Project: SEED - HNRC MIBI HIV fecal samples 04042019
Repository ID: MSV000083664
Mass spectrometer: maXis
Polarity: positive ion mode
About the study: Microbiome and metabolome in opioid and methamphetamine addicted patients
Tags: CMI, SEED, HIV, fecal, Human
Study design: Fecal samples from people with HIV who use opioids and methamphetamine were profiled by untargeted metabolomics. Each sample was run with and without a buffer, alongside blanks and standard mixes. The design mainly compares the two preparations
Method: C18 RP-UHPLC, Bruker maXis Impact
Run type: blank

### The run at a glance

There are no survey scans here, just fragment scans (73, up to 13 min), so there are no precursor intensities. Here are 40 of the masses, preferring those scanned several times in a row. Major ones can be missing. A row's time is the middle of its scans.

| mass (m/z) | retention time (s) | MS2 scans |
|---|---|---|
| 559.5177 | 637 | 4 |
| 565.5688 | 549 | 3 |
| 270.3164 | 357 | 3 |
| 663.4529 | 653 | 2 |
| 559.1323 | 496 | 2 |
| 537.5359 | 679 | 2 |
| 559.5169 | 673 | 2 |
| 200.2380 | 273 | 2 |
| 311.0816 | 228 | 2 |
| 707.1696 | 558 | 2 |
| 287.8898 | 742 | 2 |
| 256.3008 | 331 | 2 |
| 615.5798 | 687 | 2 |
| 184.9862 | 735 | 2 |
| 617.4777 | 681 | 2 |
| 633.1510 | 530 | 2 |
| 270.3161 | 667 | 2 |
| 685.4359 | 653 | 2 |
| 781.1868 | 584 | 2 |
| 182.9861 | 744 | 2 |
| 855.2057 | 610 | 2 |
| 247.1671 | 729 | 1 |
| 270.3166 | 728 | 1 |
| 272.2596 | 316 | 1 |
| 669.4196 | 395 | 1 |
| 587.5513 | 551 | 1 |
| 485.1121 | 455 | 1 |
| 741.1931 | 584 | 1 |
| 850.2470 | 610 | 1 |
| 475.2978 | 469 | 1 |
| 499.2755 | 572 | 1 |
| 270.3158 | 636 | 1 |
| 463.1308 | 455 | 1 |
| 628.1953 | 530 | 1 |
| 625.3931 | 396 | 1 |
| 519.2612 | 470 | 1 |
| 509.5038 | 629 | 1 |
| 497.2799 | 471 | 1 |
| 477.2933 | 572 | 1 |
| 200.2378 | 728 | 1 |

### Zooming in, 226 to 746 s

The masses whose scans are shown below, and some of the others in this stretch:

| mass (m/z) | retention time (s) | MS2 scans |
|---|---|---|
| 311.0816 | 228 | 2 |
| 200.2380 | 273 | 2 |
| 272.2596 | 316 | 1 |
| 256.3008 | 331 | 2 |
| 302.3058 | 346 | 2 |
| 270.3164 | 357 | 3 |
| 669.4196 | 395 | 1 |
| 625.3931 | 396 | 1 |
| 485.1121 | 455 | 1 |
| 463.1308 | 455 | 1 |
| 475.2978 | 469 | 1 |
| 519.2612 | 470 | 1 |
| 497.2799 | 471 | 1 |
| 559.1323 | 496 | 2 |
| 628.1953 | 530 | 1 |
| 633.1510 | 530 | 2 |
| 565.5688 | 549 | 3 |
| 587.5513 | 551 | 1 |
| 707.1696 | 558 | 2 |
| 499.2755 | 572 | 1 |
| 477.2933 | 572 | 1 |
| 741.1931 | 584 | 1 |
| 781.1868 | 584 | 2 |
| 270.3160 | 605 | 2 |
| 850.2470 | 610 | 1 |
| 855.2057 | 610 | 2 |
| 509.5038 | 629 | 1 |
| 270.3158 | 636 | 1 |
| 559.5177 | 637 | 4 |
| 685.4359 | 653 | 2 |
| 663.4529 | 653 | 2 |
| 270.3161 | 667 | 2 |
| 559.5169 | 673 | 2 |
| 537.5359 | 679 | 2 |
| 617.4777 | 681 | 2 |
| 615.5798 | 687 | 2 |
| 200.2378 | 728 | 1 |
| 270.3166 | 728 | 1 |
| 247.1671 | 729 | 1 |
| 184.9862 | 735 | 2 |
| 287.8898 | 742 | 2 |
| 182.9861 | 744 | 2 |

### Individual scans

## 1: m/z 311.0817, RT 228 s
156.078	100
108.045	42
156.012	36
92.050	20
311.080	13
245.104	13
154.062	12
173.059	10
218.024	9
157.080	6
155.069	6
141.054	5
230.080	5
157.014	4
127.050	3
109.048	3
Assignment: Likely Sulfadimethoxine, COc1cc(NS(=O)(=O)c2ccc(N)cc2)nc(OC)n1 (C12H14N4O4S, [M+H]+). Likely class: Benzene and substituted derivatives.
Candidates for C12H14N4O4S [M+H]+, with the chance of each:
- Sulfadimethoxine, COc1cc(NS(=O)(=O)c2ccc(N)cc2)nc(OC)n1 0.79
- sulphamoprine, COc1cc(OC)nc(NS(=O)(=O)c2ccc(N)cc2)n1 0.09
- Sulfadoxine, COc1ncnc(NS(=O)(=O)c2ccc(N)cc2)c1OC 0.05
- other 0.07
Peaks:
- 311.080 C12H15N4O4S+ precursor
- 245.104 C12H13N4O2+
- 218.024 C6H8N3O4S+ from *S(=O)(=O)Nc1cc(OC)nc(OC)n1
- 156.078 C6H10N3O2+ from *Nc1cc(OC)nc(OC)n1
- 156.012 C6H6NO2S+ from *S(=O)(=O)c1ccc(N)cc1
- 155.069 C8H11O3+
- 154.062 C6H8N3O2+ from *Nc1cc(OC)nc(OC)n1
- 141.054 C7H9O3+
- 108.045 C6H6NO+
- 92.050 C6H6N+ from *c1ccc(N)cc1

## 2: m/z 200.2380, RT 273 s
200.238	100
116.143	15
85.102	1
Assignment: The ion is C13H30N+. Likely class: Organonitrogen compounds.
Peaks:
- 200.238 C13H30N+ precursor
- 116.143 C7H18N+
- 85.102 C6H13+

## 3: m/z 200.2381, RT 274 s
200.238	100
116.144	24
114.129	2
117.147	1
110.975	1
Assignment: The ion is C13H30N+. Likely class: Organonitrogen compounds.
Peaks:
- 200.238 C13H30N+ precursor
- 116.144 C7H18N+

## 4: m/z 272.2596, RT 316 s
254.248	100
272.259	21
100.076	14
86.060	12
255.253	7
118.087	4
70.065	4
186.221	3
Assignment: C16H34NO2+; most likely C16H33NO2 as [M+H]+. No structure assigned.
Candidates for C16H33NO2 [M+H]+, with the chance of each:
- CCCCCCCCCCCCN1CCOC(O)C1 (in silico) 0.11
- other 0.89
Peaks:
- 272.259 C16H34NO2+ precursor
- 254.248 C16H32NO+
- 118.087 C5H12NO2+
- 100.076 C5H10NO+
- 86.060 C4H8NO+

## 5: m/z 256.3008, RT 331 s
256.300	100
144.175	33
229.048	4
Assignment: The ion is C17H38N+. Likely class: Organonitrogen compounds. This scan alone may not settle the call.
Peaks:
- 256.300 C17H38N+ precursor
- 144.175 C9H22N+

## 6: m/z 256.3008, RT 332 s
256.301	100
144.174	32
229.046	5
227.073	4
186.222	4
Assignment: Best ion formula, uncertain: C17H38N+. Likely class: Organonitrogen compounds.
Peaks:
- 256.301 C17H38N+ precursor
- 186.222 C12H28N+
- 144.174 C9H22N+

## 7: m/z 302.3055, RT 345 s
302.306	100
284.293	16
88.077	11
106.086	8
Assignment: The ion is C18H40NO2+.
Peaks:
- 302.306 C18H40NO2+ precursor
- 284.293 C18H38NO+

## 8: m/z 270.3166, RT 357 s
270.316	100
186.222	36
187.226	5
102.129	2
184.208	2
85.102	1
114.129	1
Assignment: The ion is C18H40N+. Likely class: Organonitrogen compounds.
Peaks:
- 270.316 C18H40N+ precursor
- 186.222 C12H28N+
- 102.129 C6H16N+

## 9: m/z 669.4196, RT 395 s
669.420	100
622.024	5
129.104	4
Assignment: Best ion formula, uncertain: C34H62NaO11+. This ion alone may not settle the call.

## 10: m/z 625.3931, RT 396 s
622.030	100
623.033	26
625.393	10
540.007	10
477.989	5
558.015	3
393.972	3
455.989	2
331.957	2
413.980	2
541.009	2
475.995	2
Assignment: The ion is C32H58NaO10+. This ion alone may not settle the call. Some main peaks are unassigned, so the spectrum may be mixed.

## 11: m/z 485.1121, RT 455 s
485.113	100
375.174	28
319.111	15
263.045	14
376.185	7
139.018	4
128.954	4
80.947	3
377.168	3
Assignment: The ion is C23H21F3N2NaO3S+. This ion alone may not settle the call.

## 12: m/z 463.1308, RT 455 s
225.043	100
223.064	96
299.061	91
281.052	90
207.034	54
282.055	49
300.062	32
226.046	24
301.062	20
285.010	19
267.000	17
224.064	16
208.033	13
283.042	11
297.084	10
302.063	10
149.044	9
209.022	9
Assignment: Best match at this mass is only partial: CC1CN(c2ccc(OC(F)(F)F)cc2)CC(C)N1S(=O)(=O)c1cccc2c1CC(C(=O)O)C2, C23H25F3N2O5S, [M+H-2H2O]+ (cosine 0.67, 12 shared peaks).

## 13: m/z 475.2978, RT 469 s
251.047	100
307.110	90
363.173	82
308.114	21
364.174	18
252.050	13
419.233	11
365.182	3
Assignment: C28H44O4P+; most likely C28H43O4P as [M+H]+. No structure assigned. Likely class: Organic phosphoric acids and derivatives.
Peaks:
- 419.233 C24H36O4P+
- 363.173 C20H28O4P+
- 307.110 C16H20O4P+

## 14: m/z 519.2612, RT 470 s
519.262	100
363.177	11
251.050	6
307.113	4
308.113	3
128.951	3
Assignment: Appears at about the same time as scan 13, and together they fit one molecule, C28H43O4P, as [M+H]+ there and [M+2Na-H]+ here. Going by this scan only: Best ion formula, uncertain: C32H36N2NaO3+. This ion alone may not settle the call.
Peaks:
- 519.262 C32H36N2NaO3+ precursor
- 363.177 C27H23O+
- 307.113 C23H15O+

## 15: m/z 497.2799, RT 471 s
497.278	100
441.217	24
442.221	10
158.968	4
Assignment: Appears at about the same time as scan 13, and together they fit one molecule, C28H43O4P, as [M+H]+ there and [M+Na]+ here. Tentatively bis(2,4-ditert-butylphenyl) hydrogen phosphate, CC(C)(C)c1ccc(OP(=O)(O)Oc2ccc(C(C)(C)C)cc2C(C)(C)C)c(C(C)(C)C)c1 (C28H43O4P, [M+Na]+). Likely class: Organic phosphoric acids and derivatives. This ion alone may not settle the call.
Peaks:
- 497.278 C28H43NaO4P+ precursor
- 441.217 C24H35NaO4P+

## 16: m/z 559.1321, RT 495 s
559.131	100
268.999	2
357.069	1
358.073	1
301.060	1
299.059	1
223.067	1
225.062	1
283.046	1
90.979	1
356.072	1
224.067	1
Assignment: Reads as siloxane background ion. This scan alone may not settle the call.

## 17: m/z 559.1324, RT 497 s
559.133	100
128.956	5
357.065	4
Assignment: Reads as siloxane background ion. This scan alone may not settle the call.

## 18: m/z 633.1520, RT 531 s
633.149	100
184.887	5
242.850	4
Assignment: Reads as siloxane background ion. This scan alone may not settle the call.

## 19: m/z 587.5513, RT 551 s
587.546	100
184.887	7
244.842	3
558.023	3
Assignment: The ion is C36H72N2NaO2+. This ion alone may not settle the call.

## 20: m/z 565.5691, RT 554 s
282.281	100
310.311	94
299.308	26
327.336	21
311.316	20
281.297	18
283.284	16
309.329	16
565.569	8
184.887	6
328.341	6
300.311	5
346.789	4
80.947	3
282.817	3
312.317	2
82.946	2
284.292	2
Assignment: Likely N-[2-(hexadecanoylamino)ethyl]octadecanamide, CCCCCCCCCCCCCCCCCC(=O)NCCNC(=O)CCCCCCCCCCCCCCC or a close isomer (C36H72N2O2, [M+H]+).
Peaks:
- 565.569 C36H73N2O2+ precursor
- 327.336 C20H43N2O+
- 310.311 C20H40NO+
- 299.308 C18H39N2O+
- 282.281 C18H36NO+
- 281.297 C18H37N2+

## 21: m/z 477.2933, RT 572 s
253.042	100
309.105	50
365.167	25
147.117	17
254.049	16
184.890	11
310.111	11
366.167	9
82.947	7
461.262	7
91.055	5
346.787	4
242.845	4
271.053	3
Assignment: Tentative formulas, best first: C30H41N2OS+ 0.10.

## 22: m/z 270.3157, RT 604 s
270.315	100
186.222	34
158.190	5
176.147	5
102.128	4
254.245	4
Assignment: The ion is C18H40N+. Likely class: Organonitrogen compounds.
Peaks:
- 270.315 C18H40N+ precursor
- 186.222 C12H28N+
- 158.190 C10H24N+
- 102.128 C6H16N+

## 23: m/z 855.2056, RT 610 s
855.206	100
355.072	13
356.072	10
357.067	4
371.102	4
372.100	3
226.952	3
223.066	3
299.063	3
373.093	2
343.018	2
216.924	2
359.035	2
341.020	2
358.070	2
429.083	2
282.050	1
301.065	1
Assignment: Reads as siloxane background ion.

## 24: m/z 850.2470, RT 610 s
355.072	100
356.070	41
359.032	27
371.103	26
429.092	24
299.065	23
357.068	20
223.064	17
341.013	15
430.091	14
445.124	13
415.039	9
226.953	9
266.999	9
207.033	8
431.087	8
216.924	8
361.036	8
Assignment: Reads as siloxane background ion.

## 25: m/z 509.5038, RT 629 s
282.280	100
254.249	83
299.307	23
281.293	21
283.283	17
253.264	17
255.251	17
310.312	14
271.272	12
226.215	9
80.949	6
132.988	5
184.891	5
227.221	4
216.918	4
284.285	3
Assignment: C32H65N2O2+; most likely C32H64N2O2 as [M+H]+. No structure assigned. Likely class: Fatty Acyls.
Candidates for C32H64N2O2 [M+H]+, with the chance of each:
- N-[2-(tetradecanoylamino)ethyl]hexadecanamide, CCCCCCCCCCCCCCCC(=O)NCCNC(=O)CCCCCCCCCCCCC 0.50
- other 0.50
Peaks:
- 310.312 C20H40NO+
- 299.307 C18H39N2O+
- 282.280 C18H36NO+
- 281.293 C18H37N2+
- 271.272 C16H35N2O+
- 254.249 C16H32NO+
- 253.264 C16H33N2+
- 226.215 C14H28NO+

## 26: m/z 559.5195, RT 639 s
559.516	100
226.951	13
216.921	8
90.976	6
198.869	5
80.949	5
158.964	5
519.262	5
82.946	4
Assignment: Reads as inorganic or metal-containing ion.

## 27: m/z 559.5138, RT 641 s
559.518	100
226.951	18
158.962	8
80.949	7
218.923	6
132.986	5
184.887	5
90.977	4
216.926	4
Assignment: Reads as inorganic or metal-containing ion.

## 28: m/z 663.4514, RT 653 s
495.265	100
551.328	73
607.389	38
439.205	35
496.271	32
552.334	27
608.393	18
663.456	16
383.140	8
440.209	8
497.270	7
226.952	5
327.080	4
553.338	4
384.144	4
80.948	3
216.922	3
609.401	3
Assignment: Putatively Tris(2,4-di-tert-butylphenyl)phosphate (C42H63O4P, [M+H]+): CC(C)(C)c1ccc(OP(=O)(Oc2ccc(C(C)(C)C)cc2C(C)(C)C)Oc2ccc(C(C)(C)C)cc2C(C)(C)C)c(C(C)(C)C)c1. (Organic phosphoric acids and derivatives).
Peaks:
- 663.456 C42H64O4P+ precursor
- 609.401 C38H58O4P+
- 607.389 C38H56O4P+
- 551.328 C34H48O4P+
- 495.265 C30H40O4P+
- 439.205 C26H32O4P+
- 383.140 C22H24O4P+

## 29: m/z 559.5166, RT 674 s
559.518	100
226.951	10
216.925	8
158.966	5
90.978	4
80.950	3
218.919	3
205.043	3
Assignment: Reads as inorganic or metal-containing ion.

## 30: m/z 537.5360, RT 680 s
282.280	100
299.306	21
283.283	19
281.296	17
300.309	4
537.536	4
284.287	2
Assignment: [M+H]+ of C34H68N2O2; a weak lead is N-[2-(hexadecanoylamino)ethyl]hexadecanamide, CCCCCCCCCCCCCCCC(=O)NCCNC(=O)CCCCCCCCCCCCCCC or something close to it. Likely class: Fatty Acyls.
Peaks:
- 537.536 C34H69N2O2+ precursor
- 299.306 C18H39N2O+
- 282.280 C18H36NO+
- 281.296 C18H37N2+

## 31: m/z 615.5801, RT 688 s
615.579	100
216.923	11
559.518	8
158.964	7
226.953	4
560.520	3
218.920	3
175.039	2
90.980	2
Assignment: Reads as inorganic or metal-containing ion.

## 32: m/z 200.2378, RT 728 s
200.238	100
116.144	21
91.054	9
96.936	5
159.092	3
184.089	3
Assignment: The ion is C13H30N+. Likely class: Organonitrogen compounds.
Peaks:
- 200.238 C13H30N+ precursor
- 116.144 C7H18N+

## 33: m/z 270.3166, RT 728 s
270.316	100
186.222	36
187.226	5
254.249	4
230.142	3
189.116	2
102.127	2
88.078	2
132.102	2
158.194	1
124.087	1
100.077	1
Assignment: The ion is C18H40N+. Likely class: Organonitrogen compounds. This scan alone may not settle the call.
Peaks:
- 270.316 C18H40N+ precursor
- 186.222 C12H28N+
- 102.127 C6H16N+

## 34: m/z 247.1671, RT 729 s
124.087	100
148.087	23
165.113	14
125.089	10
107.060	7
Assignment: Best ion formula, uncertain: C12H19N6+.
Peaks:
- 165.113 C8H13N4+
- 148.087 C8H10N3+
- 124.087 C6H10N3+
- 107.060 C6H7N2+

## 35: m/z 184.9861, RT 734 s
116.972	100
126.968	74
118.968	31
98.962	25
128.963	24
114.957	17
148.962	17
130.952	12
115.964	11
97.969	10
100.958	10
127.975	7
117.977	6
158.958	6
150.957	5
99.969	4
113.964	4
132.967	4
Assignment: Reads as inorganic or metal-containing ion.

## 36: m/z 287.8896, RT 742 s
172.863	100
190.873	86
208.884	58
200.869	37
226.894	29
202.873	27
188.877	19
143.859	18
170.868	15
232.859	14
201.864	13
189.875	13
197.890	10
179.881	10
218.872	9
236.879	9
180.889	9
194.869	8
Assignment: Reads as inorganic or metal-containing ion.

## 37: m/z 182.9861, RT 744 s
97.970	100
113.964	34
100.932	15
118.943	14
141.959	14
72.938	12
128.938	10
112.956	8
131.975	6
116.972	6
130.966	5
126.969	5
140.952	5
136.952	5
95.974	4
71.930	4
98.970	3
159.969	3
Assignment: Reads as inorganic or metal-containing ion.

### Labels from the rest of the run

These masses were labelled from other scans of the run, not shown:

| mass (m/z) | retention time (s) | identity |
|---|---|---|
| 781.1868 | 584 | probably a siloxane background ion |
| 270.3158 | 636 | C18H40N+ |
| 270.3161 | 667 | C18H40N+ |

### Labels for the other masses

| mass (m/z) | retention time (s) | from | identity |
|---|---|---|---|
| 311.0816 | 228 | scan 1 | likely Sulfadimethoxine, C12H14N4O4S [M+H]+, often an added standard |
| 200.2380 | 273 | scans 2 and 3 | C13H30N+ |
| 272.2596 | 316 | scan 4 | probably C16H33NO2 [M+H]+ |
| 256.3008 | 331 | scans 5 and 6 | probably C17H38N+ |
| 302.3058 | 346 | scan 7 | C18H40NO2+ |
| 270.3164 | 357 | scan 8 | C18H40N+ |
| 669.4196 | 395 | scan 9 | tentatively C34H62NaO11+ |
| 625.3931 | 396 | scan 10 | probably C32H58NaO10+ (the spectrum may be mixed) |
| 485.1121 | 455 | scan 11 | probably C23H21F3N2NaO3S+ |
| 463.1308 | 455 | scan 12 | not assigned |
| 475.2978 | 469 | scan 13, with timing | probably [M+H]+ of the molecule that gives 497.2799 (C28H43O4P), usually a lab contaminant |
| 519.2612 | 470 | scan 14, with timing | tentatively C32H36N2NaO3+, though it may just be [M+2Na-H]+ of the molecule that gives 497.2799 (C28H43O4P), usually a lab contaminant |
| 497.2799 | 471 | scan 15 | tentatively bis(2,4-ditert-butylphenyl) hydrogen phosphate, C28H43O4P [M+Na]+, usually a lab contaminant |
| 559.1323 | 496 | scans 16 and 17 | probably a siloxane background ion |
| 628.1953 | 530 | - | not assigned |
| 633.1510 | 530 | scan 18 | probably a siloxane background ion |
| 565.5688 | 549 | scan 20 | likely N-[2-(hexadecanoylamino)ethyl]octadecanamide or an isomer, C36H72N2O2 [M+H]+, usually a lab contaminant |
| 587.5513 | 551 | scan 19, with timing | probably [M+Na]+ of the molecule that gives 565.5688 (likely N-[2-(hexadecanoylamino)ethyl]octadecanamide or an isomer), usually a lab contaminant |
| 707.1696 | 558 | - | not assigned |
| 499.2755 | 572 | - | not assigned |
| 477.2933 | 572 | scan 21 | not assigned |
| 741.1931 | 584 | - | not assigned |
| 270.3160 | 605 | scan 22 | C18H40N+ |
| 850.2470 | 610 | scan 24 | probably a siloxane background ion |
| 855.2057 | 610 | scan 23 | probably a siloxane background ion |
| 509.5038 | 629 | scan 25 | probably C32H64N2O2 [M+H]+ |
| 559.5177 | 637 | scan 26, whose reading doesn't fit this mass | not assigned |
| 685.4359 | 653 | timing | probably [M+Na]+ of the molecule that gives 663.4529 (putatively Tris(2,4-di-tert-butylphenyl)phosphate), usually a lab contaminant |
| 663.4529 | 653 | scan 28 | putatively Tris(2,4-di-tert-butylphenyl)phosphate, C42H63O4P [M+H]+, usually a lab contaminant |
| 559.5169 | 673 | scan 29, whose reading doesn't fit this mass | not assigned |
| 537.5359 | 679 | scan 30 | tentatively N-[2-(hexadecanoylamino)ethyl]hexadecanamide or an isomer, C34H68N2O2 [M+H]+, usually a lab contaminant |
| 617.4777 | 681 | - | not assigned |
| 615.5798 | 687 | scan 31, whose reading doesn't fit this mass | not assigned |
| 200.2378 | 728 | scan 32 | C13H30N+ |
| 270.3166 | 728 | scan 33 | probably C18H40N+ |
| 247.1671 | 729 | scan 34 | tentatively C12H19N6+ |
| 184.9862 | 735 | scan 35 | probably an inorganic or metal-containing ion |
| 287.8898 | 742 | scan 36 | probably an inorganic or metal-containing ion |
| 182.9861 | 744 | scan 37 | probably an inorganic or metal-containing ion |

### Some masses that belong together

- At 471 s, 2 masses probably come from one molecule, tentatively bis(2,4-ditert-butylphenyl) hydrogen phosphate (C28H43O4P), usually a lab contaminant: 497.2799 [M+Na]+ and 475.2978 [M+H]+.
- At 549 s, 2 masses probably come from one molecule, likely N-[2-(hexadecanoylamino)ethyl]octadecanamide or an isomer (C36H72N2O2), usually a lab contaminant: 565.5688 [M+H]+ and 587.5513 [M+Na]+.
- At 653 s, 2 masses probably come from one molecule, putatively Tris(2,4-di-tert-butylphenyl)phosphate (C42H63O4P), usually a lab contaminant: 663.4529 [M+H]+ and 685.4359 [M+Na]+.